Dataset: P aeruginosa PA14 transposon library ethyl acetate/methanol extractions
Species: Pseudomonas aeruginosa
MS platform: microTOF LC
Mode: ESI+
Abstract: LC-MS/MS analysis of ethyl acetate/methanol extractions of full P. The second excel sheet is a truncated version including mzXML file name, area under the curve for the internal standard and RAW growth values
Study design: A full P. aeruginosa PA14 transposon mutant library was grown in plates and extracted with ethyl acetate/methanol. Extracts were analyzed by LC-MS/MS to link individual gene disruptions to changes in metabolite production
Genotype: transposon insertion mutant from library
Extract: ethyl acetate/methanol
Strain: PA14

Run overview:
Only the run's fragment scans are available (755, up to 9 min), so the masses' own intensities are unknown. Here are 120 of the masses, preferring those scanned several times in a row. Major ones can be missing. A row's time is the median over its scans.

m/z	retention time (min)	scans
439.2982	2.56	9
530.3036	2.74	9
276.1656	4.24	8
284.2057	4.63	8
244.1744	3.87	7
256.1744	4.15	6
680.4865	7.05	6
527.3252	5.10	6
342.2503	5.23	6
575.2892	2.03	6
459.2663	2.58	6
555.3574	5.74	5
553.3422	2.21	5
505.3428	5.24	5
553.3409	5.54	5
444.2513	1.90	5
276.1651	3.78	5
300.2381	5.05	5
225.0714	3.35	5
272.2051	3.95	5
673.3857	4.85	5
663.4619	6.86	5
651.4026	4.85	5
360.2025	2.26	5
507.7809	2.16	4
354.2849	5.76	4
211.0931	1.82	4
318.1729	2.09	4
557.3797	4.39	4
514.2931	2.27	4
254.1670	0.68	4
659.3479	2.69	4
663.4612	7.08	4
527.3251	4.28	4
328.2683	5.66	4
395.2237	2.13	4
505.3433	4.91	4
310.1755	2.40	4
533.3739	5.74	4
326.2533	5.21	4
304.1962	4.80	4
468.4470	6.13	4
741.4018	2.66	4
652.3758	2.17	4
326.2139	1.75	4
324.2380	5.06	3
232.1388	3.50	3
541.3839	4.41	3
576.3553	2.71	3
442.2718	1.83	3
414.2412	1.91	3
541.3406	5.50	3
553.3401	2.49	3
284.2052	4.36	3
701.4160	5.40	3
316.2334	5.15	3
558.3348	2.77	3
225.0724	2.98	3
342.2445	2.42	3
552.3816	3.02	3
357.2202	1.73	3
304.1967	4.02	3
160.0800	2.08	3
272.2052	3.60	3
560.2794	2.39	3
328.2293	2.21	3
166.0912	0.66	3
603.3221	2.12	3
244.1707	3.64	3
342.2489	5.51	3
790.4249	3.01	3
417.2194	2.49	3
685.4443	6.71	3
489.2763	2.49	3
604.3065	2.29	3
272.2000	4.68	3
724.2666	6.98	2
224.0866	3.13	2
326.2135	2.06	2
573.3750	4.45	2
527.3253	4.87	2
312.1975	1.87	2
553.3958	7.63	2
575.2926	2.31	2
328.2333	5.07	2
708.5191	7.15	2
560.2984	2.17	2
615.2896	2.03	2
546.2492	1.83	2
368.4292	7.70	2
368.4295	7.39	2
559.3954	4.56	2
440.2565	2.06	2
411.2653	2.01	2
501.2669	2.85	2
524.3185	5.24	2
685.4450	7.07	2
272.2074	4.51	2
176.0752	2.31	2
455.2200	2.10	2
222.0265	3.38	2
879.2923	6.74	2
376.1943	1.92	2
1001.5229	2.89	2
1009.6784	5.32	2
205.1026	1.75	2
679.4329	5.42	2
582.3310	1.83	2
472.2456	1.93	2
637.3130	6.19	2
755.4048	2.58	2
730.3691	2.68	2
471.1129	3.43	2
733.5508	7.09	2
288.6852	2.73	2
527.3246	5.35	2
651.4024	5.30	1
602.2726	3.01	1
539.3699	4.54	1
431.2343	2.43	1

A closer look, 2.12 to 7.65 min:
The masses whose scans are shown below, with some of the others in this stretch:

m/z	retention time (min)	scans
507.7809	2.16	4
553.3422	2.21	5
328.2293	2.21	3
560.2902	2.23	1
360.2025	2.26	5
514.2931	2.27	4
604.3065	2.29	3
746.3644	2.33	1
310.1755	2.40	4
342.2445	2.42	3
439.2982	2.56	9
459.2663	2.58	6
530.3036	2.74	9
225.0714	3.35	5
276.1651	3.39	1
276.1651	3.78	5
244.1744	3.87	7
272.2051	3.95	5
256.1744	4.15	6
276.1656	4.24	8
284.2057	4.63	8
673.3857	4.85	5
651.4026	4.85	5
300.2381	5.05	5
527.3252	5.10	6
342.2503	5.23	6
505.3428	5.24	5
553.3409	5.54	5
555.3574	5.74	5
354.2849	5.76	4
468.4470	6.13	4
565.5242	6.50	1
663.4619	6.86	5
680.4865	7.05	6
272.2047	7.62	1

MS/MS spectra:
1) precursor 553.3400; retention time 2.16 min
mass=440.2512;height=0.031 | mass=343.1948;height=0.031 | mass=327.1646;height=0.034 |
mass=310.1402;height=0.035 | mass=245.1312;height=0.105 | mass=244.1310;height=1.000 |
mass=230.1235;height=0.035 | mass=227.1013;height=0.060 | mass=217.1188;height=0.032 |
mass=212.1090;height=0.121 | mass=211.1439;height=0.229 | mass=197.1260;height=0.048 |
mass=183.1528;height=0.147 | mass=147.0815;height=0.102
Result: Tentatively CC(C)CC(N)C(=O)N1CCCC1C(=O)NC(C(=O)N1CCCC1C(=O)NC(CCC(N)=O)C(=O)O)C(C)C or a related isomer (C26H44N6O7, [M+H]+).
Peak assignments:
- 147.0815 C10H11O+
- 197.1260 C5H17N4O4+
- 211.1439 C11H19N2O2+
- 212.1090 C14H14NO+

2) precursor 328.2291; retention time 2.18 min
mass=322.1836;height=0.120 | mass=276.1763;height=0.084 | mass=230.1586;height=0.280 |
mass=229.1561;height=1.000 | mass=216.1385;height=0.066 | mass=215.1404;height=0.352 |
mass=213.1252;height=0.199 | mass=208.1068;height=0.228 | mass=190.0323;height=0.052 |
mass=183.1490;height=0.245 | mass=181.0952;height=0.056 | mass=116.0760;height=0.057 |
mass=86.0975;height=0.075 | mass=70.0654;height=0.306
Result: Best ion formula, uncertain: C21H30NO2+. The call may need more than this one scan.
Peak assignments:
- 70.0654 C4H8N+
- 86.0975 C5H12N+
- 213.1252 C15H17O+
- 216.1385 C14H18NO+
- 229.1561 C16H21O+
- 276.1763 C20H22N+
Candidates for C21H29NO2 [M+H]+, with the chance of each:
- 1-hydroxy-3-methyl-2-[(E)-undec-2-enyl]quinolin-4-one, CCCCCCCCC=CCc1c(C)c(=O)c2ccccc2n1O (0.06)
- CCCCCCC=CCCCCc1cc(O)c2ccccc2[n+]1[O-] (in silico) (0.06)
- not listed (0.88)

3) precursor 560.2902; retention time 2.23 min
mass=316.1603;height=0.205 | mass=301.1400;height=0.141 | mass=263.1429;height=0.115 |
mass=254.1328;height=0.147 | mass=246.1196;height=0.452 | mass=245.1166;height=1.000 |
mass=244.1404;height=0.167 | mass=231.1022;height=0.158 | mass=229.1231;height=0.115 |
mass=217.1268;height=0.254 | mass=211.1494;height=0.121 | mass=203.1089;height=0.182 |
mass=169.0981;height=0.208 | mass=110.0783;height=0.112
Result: Likely formula C24H41N5O10 ([M+H]+, ion C24H42N5O10+). Likely class: Polypeptides. A better scan would help confirm this.
Peak assignments:
- 169.0981 C8H13N2O2+
- 203.1089 C13H15O2+
- 211.1494 C16H19+
- 229.1231 C15H17O2+
- 231.1022 C14H15O3+
- 244.1404 C9H18N5O3+
- 245.1166 C15H17O3+
- 254.1328 C8H20N3O6+
- 263.1429 C19H19O+
Candidates for C24H41N5O10 [M+H]+, with the chance of each:
- CCC(C)C(NC(=O)C(CCC(=O)O)NC(=O)C(N)C(C)O)C(=O)N1CCCC1C(=O)NC(C(=O)O)C(C)O (in silico) (0.11)
- CC(C)CC(NC(=O)C(CCC(=O)O)NC(=O)C(N)C(C)O)C(=O)N1CCCC1C(=O)NC(C(=O)O)C(C)O (in silico) (0.07)
- not listed (0.82)

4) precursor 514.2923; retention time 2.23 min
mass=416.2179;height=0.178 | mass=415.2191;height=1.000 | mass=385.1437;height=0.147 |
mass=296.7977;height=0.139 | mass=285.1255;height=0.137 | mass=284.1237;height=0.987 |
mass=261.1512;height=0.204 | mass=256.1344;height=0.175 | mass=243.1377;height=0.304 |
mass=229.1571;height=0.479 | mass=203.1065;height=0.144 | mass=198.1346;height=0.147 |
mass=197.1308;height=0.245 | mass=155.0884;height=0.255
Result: Likely formula C23H39N5O8 ([M+H]+, ion C23H40N5O8+). A better scan would help confirm this.
Peak assignments:
- 198.1346 C8H16N5O+
- 203.1065 C13H15O2+
- 243.1377 C16H19O2+
- 256.1344 C16H18NO2+
- 284.1237 C12H18N3O5+
- 415.2191 C18H31N4O7+

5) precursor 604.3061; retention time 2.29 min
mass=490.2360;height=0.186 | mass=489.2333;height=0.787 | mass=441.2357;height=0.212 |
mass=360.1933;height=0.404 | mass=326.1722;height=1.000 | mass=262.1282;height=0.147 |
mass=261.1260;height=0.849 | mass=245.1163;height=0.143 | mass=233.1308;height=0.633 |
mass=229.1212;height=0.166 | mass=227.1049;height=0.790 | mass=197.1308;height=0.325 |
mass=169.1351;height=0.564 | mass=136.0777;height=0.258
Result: Tentatively beta-casochemotide-1, CC(C)C(NC(=O)C1CCCN1C(=O)C(N)Cc1ccc(O)cc1)C(=O)NC(CCC(=O)O)C(=O)N1CCCC1C(=O)O or a related isomer (C29H41N5O9, [M+H]+). A better scan would help confirm this.
Peak assignments:
- 169.1351 C9H17N2O+
- 229.1212 C15H17O2+
- 245.1163 C15H17O3+
- 489.2333 C24H33N4O7+
Candidates for C29H41N5O9 [M+H]+, with the chance of each:
- beta-casochemotide-1, CC(C)C(NC(=O)C1CCCN1C(=O)C(N)Cc1ccc(O)cc1)C(=O)NC(CCC(=O)O)C(=O)N1CCCC1C(=O)O (0.37)
- not listed (0.63)

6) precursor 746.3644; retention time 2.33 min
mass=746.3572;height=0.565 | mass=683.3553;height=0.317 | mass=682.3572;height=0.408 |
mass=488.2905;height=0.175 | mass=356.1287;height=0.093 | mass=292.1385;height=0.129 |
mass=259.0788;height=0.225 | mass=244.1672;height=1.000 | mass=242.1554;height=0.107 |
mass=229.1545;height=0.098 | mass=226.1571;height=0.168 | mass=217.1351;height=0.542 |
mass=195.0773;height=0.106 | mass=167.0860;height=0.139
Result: Best ion formula, uncertain: C35H52N7O9S+. A better scan would help confirm this.
Peak assignments:
- 195.0773 C9H11N2O3+
- 229.1545 C11H21N2O3+
- 746.3572 C35H52N7O9S+ precursor
Candidates for C35H51N7O9S [M+H]+, with the chance of each:
- CS(=O)CCC(NC(=O)C1CCC(=O)N1)C(=O)N1CCCC1C(=O)NC(Cc1ccccc1)C(=O)N1CCCC1C(=O)NC(CCCCN)C(=O)O (in silico) (0.12)
- not listed (0.88)

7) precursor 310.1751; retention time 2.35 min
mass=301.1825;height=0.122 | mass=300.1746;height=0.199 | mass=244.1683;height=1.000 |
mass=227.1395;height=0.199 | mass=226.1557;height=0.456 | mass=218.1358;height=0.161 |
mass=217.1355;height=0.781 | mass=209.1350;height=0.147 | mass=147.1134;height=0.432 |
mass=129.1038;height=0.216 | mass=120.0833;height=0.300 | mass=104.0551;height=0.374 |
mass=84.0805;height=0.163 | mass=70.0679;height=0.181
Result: Best ion formula, uncertain: C15H24N3O4+. The call may need more than this one scan.
Peak assignments:
- 84.0805 C5H10N+
- 129.1038 C6H13N2O+
- 147.1134 C6H15N2O2+
- 217.1355 C13H17N2O+
- 226.1557 C11H20N3O2+
- 227.1395 C11H19N2O3+
- 244.1683 C11H22N3O3+
Candidates for C15H23N3O4 [M+H]+, with the chance of each:
- Pro-Pro-Pro, O=C(O)C1CCCN1C(=O)C1CCCN1C(=O)C1CCCN1 (0.35)
- not listed (0.65)

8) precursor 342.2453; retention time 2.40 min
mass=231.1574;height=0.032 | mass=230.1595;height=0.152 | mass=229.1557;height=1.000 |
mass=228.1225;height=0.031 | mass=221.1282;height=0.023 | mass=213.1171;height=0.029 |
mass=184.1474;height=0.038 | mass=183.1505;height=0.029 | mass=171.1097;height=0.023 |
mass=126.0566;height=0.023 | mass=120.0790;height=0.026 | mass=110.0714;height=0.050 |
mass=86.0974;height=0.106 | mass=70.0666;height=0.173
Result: Best ion formula, uncertain: C22H32NO2+. A better scan would help confirm this. Much of the strong signal is not assigned to this ion.

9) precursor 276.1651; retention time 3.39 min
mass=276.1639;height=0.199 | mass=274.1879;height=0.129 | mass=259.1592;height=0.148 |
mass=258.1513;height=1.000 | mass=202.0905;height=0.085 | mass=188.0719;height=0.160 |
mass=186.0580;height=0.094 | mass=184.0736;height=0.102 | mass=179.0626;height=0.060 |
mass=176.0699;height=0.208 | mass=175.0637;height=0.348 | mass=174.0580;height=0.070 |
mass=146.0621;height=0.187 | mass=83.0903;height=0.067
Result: Probably not a sample metabolite as such: calcium adduct ion, CaC15H26NO+.

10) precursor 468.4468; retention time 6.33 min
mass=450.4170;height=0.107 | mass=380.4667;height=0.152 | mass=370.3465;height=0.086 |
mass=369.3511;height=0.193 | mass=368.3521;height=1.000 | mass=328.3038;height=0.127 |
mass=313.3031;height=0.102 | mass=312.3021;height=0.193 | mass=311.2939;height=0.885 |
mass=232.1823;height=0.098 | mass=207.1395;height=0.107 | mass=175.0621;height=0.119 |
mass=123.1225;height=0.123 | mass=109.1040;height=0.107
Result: Tentatively CCCCCCCCCCCCCCCCCC(=O)OCCN1C(C)(C)CC(O)CC1(C)C or a related isomer (C29H57NO3, [M+H]+). A better scan would help confirm this.
Peak assignments:
- 207.1395 C13H19O2+
- 311.2939 C20H39O2+
- 368.3521 C23H46NO2+
- 369.3511 C27H45+
- 370.3465 C26H44N+

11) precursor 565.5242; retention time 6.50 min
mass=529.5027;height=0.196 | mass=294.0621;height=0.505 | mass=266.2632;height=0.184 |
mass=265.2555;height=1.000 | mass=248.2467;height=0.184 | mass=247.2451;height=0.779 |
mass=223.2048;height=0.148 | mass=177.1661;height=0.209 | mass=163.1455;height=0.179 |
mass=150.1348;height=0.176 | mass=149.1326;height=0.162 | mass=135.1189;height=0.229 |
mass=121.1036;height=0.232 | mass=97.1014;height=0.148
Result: Best ion formula, uncertain: C36H69O4+. Much of the strong signal is not assigned to this ion.

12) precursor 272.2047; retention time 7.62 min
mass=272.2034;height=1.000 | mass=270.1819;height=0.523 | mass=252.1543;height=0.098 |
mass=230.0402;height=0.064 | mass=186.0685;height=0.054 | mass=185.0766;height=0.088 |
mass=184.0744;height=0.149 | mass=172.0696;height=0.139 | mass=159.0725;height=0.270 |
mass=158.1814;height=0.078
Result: Best ion formula, uncertain: C18H26NO+. A better scan would help confirm this. Much of the strong signal is not assigned to this ion.

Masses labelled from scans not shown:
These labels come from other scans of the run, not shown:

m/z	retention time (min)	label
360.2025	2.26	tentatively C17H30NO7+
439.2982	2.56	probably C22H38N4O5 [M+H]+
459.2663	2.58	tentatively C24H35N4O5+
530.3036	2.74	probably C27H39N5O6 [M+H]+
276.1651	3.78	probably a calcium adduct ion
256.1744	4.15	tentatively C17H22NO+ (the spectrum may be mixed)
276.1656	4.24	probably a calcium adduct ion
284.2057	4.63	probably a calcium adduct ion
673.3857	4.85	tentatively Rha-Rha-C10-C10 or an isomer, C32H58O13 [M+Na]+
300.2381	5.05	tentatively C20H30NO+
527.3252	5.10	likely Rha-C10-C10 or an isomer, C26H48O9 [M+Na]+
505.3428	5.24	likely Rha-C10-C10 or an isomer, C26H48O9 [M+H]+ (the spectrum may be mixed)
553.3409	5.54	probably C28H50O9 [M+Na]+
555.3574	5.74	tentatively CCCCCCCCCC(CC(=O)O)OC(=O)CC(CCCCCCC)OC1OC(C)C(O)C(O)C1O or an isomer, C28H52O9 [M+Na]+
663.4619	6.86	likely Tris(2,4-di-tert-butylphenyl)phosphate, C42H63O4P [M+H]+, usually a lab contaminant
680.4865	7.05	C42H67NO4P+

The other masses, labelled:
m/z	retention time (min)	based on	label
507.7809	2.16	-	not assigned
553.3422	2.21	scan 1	tentatively CC(C)CC(N)C(=O)N1CCCC1C(=O)NC(C(=O)N1CCCC1C(=O)NC(CCC(N)=O)C(=O)O)C(C)C or an isomer, C26H44N6O7 [M+H]+
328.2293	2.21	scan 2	tentatively C21H30NO2+
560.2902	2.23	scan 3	probably C24H41N5O10 [M+H]+
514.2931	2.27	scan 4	probably C23H39N5O8 [M+H]+
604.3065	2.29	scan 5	tentatively beta-casochemotide-1 or an isomer, C29H41N5O9 [M+H]+
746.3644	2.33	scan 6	tentatively C35H52N7O9S+
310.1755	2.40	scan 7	tentatively C15H24N3O4+
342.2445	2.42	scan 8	tentatively C22H32NO2+ (the spectrum may be mixed)
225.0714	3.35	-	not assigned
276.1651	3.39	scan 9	probably a calcium adduct ion
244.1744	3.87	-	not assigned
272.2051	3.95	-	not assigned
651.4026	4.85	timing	probably [M+H]+ of the molecule that gives 673.3857 (tentatively Rha-Rha-C10-C10 or an isomer)
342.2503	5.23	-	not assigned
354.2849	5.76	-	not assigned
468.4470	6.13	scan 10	tentatively CCCCCCCCCCCCCCCCCC(=O)OCCN1C(C)(C)CC(O)CC1(C)C or an isomer, C29H57NO3 [M+H]+, usually a lab contaminant
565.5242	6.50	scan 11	tentatively C36H69O4+ (the spectrum may be mixed)
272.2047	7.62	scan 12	tentatively C18H26NO+ (the spectrum may be mixed)

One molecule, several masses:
- At 4.85 min, 2 masses probably come from one molecule, tentatively Rha-Rha-C10-C10 or an isomer (C32H58O13): 673.3857 [M+Na]+ and 651.4026 [M+H]+.